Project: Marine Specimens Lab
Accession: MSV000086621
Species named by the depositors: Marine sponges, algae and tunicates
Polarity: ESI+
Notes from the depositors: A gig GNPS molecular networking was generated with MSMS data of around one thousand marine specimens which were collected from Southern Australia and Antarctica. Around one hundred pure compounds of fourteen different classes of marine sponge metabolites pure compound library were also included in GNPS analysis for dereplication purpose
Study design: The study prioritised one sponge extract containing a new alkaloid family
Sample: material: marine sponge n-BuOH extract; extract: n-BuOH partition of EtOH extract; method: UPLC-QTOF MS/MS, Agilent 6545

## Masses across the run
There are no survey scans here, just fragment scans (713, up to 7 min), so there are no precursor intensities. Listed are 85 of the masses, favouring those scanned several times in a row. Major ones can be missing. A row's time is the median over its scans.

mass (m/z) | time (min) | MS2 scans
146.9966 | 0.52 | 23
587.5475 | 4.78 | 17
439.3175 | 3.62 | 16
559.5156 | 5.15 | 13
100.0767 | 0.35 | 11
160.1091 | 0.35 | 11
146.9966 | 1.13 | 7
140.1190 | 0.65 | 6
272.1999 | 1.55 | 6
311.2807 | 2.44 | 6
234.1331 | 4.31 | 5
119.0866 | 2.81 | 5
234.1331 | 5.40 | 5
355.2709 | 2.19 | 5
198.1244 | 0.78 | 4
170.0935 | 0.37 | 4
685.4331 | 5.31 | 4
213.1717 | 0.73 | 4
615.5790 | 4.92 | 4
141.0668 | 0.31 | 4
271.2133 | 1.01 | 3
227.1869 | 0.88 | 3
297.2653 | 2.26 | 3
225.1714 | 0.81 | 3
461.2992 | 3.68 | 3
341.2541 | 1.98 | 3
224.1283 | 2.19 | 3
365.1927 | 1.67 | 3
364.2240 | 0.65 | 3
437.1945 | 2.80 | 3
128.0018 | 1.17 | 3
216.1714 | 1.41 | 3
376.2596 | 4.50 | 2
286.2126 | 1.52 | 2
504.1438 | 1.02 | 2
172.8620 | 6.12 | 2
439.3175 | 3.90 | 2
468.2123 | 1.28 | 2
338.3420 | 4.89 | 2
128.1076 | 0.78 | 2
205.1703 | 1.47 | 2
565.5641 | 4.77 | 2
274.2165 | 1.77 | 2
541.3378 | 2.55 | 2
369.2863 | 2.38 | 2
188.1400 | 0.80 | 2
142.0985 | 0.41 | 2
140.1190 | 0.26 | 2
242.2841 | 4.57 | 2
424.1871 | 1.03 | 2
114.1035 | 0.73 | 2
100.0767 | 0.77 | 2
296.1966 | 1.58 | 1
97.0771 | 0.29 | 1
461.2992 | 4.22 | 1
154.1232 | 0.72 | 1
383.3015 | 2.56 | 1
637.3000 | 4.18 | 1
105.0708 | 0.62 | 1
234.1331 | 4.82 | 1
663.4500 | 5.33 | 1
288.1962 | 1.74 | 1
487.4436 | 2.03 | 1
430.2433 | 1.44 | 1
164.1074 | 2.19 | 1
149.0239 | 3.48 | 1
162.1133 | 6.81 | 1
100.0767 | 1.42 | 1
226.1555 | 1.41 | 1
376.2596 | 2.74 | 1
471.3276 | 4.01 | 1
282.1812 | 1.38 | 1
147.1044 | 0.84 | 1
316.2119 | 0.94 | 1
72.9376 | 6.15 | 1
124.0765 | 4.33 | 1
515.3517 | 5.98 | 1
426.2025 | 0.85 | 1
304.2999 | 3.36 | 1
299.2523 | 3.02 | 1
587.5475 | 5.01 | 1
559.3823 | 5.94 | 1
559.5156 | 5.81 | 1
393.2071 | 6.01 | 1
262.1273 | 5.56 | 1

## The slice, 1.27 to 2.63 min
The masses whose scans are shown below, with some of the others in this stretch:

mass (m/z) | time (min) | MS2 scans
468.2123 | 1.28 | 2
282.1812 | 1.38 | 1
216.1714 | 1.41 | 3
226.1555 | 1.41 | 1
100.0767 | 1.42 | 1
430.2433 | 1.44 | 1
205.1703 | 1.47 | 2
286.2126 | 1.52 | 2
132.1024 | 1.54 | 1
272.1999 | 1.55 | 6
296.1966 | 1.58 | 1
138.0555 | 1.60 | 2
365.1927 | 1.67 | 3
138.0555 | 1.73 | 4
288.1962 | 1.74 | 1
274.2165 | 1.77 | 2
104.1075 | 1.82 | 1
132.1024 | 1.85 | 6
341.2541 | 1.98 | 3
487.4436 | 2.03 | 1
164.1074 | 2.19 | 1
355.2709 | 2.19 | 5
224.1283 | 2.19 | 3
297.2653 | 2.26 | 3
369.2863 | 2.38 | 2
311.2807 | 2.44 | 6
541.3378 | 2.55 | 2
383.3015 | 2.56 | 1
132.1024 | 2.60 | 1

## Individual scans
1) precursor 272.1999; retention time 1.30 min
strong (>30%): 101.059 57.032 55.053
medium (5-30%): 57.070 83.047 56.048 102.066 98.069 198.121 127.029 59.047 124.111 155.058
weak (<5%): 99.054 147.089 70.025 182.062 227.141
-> Tentative composition C18H26NO+.
Possible structures for C18H25NO [M+H]+ (probability): 25% Cyclazocine, CC1C2Cc3ccc(O)cc3C1(C)CCN2CC1CC1; 75% not listed

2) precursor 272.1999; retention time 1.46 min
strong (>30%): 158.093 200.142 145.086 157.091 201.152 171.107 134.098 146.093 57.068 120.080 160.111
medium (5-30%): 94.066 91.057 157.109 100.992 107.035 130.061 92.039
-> Tentative composition C18H26NO+. This scan alone may not settle the call. Some main peaks are unassigned, so the spectrum may be mixed.

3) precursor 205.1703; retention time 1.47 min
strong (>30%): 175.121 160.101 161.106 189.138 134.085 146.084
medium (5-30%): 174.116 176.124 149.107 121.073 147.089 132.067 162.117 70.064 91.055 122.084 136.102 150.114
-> Tentative composition C13H21N2+. The call may need more than this one scan.

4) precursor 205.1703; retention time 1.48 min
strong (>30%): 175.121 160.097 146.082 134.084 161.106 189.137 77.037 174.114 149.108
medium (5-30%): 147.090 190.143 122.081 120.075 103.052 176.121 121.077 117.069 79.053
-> Neutral losses: C4H8 to 149.108.

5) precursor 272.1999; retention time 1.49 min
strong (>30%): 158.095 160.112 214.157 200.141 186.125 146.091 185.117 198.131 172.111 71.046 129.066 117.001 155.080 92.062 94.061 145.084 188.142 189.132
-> C18H26NO+; most likely C18H25NO as [M+H]+. No structure assigned. Some main peaks are unassigned, so the spectrum may be mixed.

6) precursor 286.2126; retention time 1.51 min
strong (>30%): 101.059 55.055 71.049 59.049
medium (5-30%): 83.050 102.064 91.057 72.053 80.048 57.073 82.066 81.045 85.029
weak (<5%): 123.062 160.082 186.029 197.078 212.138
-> Fragments with one fitting formula: 83.050 C5H7O+, 82.066 C5H8N+, 81.045 C4H5N2+, 59.049 C3H7O+, 55.055 C4H7+. Candidate ion formulas, none certain: C14H28N3O3+, score 0.15.

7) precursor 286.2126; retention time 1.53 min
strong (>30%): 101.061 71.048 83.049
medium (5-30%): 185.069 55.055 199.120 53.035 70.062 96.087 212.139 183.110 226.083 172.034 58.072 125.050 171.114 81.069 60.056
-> Fragments with one fitting formula: 101.061 C5H9O2+, 55.055 C4H7+. Candidate ion formulas, none certain: C14H28N3O3+, score 0.19.

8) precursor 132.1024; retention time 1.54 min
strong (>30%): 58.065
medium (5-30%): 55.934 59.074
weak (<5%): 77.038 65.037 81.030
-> Composition C6H14NO2+; not identified further. This scan alone may not settle the call.
Possible structures (probability): 26% Alanine betaine, CC(C(=O)[O-])[N+](C)(C)C as [M+H]+; 5% (2-methoxy-2-oxoethyl)-trimethylazanium, COC(=O)C[N+](C)(C)C as [M]+; 4% Beta-alanine betaine, C[N+](C)(C)CCC(=O)[O-] as [M+H]+; 3% (3-hydroxy-2-oxopropyl)-trimethylazanium, C[N+](C)(C)CC(=O)CO as [M]+; 62% not listed

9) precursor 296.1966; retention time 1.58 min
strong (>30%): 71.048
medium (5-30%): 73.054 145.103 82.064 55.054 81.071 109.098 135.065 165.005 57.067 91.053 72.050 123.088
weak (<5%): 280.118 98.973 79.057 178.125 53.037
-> Fragments with one fitting formula: 81.071 C6H9+, 55.054 C4H7+. Candidate ion formulas, none certain: C15H26N3O3+, score 0.17.

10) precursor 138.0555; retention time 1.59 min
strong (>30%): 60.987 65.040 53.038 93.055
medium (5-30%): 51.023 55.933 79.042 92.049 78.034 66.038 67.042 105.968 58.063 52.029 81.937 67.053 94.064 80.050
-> Neutral losses: CH2O2 to 92.049, C2H4O2 to 78.034. Composition C7H8NO2+; not identified further. Likely class: Pyridines and derivatives.

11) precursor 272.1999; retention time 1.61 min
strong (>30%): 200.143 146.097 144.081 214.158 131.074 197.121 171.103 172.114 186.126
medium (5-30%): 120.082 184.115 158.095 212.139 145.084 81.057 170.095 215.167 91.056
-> C18H26NO+; most likely C18H25NO as [M+H]+. No structure assigned.

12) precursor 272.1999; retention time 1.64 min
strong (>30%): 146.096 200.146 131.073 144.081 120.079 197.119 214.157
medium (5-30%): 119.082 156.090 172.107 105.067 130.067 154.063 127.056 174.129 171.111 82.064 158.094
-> C18H26NO+; most likely C18H25NO as [M+H]+. No structure assigned.

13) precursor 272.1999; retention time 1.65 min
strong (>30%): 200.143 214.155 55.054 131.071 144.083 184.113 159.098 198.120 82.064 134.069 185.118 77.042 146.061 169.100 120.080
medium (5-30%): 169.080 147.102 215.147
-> Tentative composition C18H26NO+. Some main peaks are unassigned, so the spectrum may be mixed.

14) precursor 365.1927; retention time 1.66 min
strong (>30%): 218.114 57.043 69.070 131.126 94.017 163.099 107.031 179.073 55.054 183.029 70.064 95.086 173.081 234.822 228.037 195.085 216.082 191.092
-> Fragments with one fitting formula: 95.086 C7H11+, 70.064 C4H8N+, 69.070 C5H9+, 57.043 C2H5N2+, 55.054 C4H7+.

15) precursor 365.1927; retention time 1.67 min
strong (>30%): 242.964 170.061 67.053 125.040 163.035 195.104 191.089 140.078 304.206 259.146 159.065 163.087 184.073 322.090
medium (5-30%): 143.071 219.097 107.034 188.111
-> Unknown.

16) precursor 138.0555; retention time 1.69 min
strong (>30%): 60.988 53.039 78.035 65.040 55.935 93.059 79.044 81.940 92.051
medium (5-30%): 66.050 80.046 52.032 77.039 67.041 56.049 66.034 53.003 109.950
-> Neutral losses: CH2O2 to 92.051, C2H4O2 to 78.035. Composition C7H8NO2+; not identified further. This scan alone may not settle the call. Some main peaks are unassigned, so the spectrum may be mixed.

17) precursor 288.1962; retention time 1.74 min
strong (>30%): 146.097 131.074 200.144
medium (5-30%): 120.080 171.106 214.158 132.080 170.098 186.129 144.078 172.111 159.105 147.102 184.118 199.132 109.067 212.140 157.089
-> Tentative composition C18H26NO2+.

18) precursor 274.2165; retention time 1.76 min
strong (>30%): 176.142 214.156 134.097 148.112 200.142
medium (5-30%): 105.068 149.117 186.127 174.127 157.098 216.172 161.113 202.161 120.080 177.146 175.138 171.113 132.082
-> Tentative composition C18H28NO+.

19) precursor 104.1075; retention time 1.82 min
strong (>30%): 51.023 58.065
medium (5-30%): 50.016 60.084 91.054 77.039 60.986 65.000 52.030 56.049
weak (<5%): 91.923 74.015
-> Tentative composition C5H14NO+. Another ion of the same compound would help confirm this.

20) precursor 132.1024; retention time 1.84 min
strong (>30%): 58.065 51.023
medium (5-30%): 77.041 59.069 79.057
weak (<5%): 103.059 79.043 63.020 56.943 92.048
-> C6H14NO2+; most likely C6H13NO2 as [M+H]+. No structure assigned. This scan alone may not settle the call.

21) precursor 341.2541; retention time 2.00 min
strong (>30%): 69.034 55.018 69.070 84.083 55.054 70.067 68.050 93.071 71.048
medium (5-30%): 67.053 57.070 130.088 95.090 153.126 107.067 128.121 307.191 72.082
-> Fragments with one fitting formula: 93.071 C7H9+, 69.070 C5H9+, 68.050 C4H6N+, 55.054 C4H7+, 55.018 C3H3O+. Candidate ion formulas, none certain: C17H33N4O3+, score 0.11.

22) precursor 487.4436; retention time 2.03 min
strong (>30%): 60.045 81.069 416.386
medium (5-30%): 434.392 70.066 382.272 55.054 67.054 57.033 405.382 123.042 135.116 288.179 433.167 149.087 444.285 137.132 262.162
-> Fragments with one fitting formula: 70.066 C4H8N+, 67.054 C5H7+, 60.045 C2H6NO+, 57.033 C3H5O+, 55.054 C4H7+. Candidate ion formulas, none certain: C28H59N2O4+, score 0.09.

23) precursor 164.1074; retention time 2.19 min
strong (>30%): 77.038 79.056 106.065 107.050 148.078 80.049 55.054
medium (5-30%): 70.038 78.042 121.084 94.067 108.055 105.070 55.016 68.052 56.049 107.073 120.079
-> C10H14NO+; most likely C10H13NO as [M+H]+. No structure assigned. This scan alone may not settle the call.

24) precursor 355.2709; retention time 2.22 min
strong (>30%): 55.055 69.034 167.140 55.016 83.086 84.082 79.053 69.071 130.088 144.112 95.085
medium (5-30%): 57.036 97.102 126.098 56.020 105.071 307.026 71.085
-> C18H35N4O3+; most likely C18H34N4O3 as [M+H]+. No structure assigned. Likely class: Carboxylic acids and derivatives. This scan alone may not settle the call.

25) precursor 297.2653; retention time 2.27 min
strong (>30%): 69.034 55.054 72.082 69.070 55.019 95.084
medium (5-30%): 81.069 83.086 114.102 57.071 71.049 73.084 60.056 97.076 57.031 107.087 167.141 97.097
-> Fragments with one fitting formula: 83.086 C6H11+, 72.082 C4H10N+, 69.070 C5H9+, 55.054 C4H7+, 55.019 C3H3O+. Candidate ion formulas, none certain: C16H33N4O+, score 0.11.

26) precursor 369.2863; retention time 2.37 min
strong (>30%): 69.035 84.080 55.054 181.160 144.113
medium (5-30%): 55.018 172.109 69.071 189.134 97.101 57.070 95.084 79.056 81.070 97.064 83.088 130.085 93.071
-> Fragments with one fitting formula: 97.101 C7H13+, 84.080 C5H10N+, 69.035 C4H5O+, 55.054 C4H7+, 55.018 C3H3O+.

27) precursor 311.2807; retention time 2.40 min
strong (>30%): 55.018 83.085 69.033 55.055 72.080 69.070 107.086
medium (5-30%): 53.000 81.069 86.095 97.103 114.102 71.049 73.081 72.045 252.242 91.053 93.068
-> Fragments with one fitting formula: 83.085 C6H11+, 72.080 C4H10N+, 69.070 C5H9+, 55.055 C4H7+, 55.018 C3H3O+. Candidate ion formulas, none certain: C17H35N4O+, score 0.13.

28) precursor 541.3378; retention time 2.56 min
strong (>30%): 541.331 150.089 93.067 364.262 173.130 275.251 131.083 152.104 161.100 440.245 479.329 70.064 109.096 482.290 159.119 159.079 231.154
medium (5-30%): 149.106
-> Fragments with one fitting formula: 70.064 C4H8N+.

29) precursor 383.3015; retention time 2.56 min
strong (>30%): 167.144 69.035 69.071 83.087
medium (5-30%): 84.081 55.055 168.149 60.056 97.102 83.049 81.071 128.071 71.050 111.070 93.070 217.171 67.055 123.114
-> Fragments with one fitting formula: 84.081 C5H10N+, 83.087 C6H11+, 69.071 C5H9+, 69.035 C4H5O+, 55.055 C4H7+. Candidate ion formulas, none certain: C25H39N2O+, score 0.11; C20H39N4O3+, score 0.10.

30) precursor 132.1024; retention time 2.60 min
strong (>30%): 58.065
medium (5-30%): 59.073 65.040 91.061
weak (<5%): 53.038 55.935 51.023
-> Composition C6H14NO2+; not identified further. This scan alone may not settle the call.
Possible structures (probability): 27% Alanine betaine, CC(C(=O)[O-])[N+](C)(C)C as [M+H]+; 5% (2-methoxy-2-oxoethyl)-trimethylazanium, COC(=O)C[N+](C)(C)C as [M]+; 3% Beta-alanine betaine, C[N+](C)(C)CCC(=O)[O-] as [M+H]+; 3% (3-hydroxy-2-oxopropyl)-trimethylazanium, C[N+](C)(C)CC(=O)CO as [M]+; 62% not listed

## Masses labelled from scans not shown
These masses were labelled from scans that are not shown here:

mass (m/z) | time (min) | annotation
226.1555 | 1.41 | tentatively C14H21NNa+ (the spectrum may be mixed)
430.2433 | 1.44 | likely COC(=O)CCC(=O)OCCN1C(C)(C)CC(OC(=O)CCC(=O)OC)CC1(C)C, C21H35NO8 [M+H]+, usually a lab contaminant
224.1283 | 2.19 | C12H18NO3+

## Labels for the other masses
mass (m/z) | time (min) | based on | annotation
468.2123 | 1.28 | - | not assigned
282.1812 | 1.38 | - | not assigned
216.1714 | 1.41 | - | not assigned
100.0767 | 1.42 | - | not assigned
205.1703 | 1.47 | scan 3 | tentatively C13H21N2+
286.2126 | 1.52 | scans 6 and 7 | not assigned
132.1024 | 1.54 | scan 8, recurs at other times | probably C6H14NO2+ (perhaps background, or a peak's tail)
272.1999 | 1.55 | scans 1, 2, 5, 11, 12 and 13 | probably C18H25NO [M+H]+ (the spectrum may be mixed)
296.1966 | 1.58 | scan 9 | not assigned
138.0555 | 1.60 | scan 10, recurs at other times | C7H8NO2+ (perhaps background, or a peak's tail)
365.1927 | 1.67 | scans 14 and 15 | not assigned
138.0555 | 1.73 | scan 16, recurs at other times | probably C7H8NO2+ (the spectrum may be mixed) (perhaps background, or a peak's tail)
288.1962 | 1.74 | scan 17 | tentatively C18H26NO2+
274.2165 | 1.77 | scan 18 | tentatively C18H28NO+
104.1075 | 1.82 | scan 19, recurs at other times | tentatively C5H14NO+ (perhaps background, or a peak's tail)
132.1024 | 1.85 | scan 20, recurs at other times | probably C6H13NO2 [M+H]+ (perhaps background, or a peak's tail)
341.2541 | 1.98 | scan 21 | not assigned
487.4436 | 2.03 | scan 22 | not assigned
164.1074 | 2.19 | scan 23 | probably C10H13NO [M+H]+
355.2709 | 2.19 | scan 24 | probably C18H34N4O3 [M+H]+
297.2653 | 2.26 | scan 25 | not assigned
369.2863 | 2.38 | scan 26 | not assigned
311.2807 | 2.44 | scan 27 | not assigned
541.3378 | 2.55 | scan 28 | not assigned
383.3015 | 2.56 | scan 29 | not assigned
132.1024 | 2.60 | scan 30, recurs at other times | probably C6H14NO2+ (perhaps background, or a peak's tail)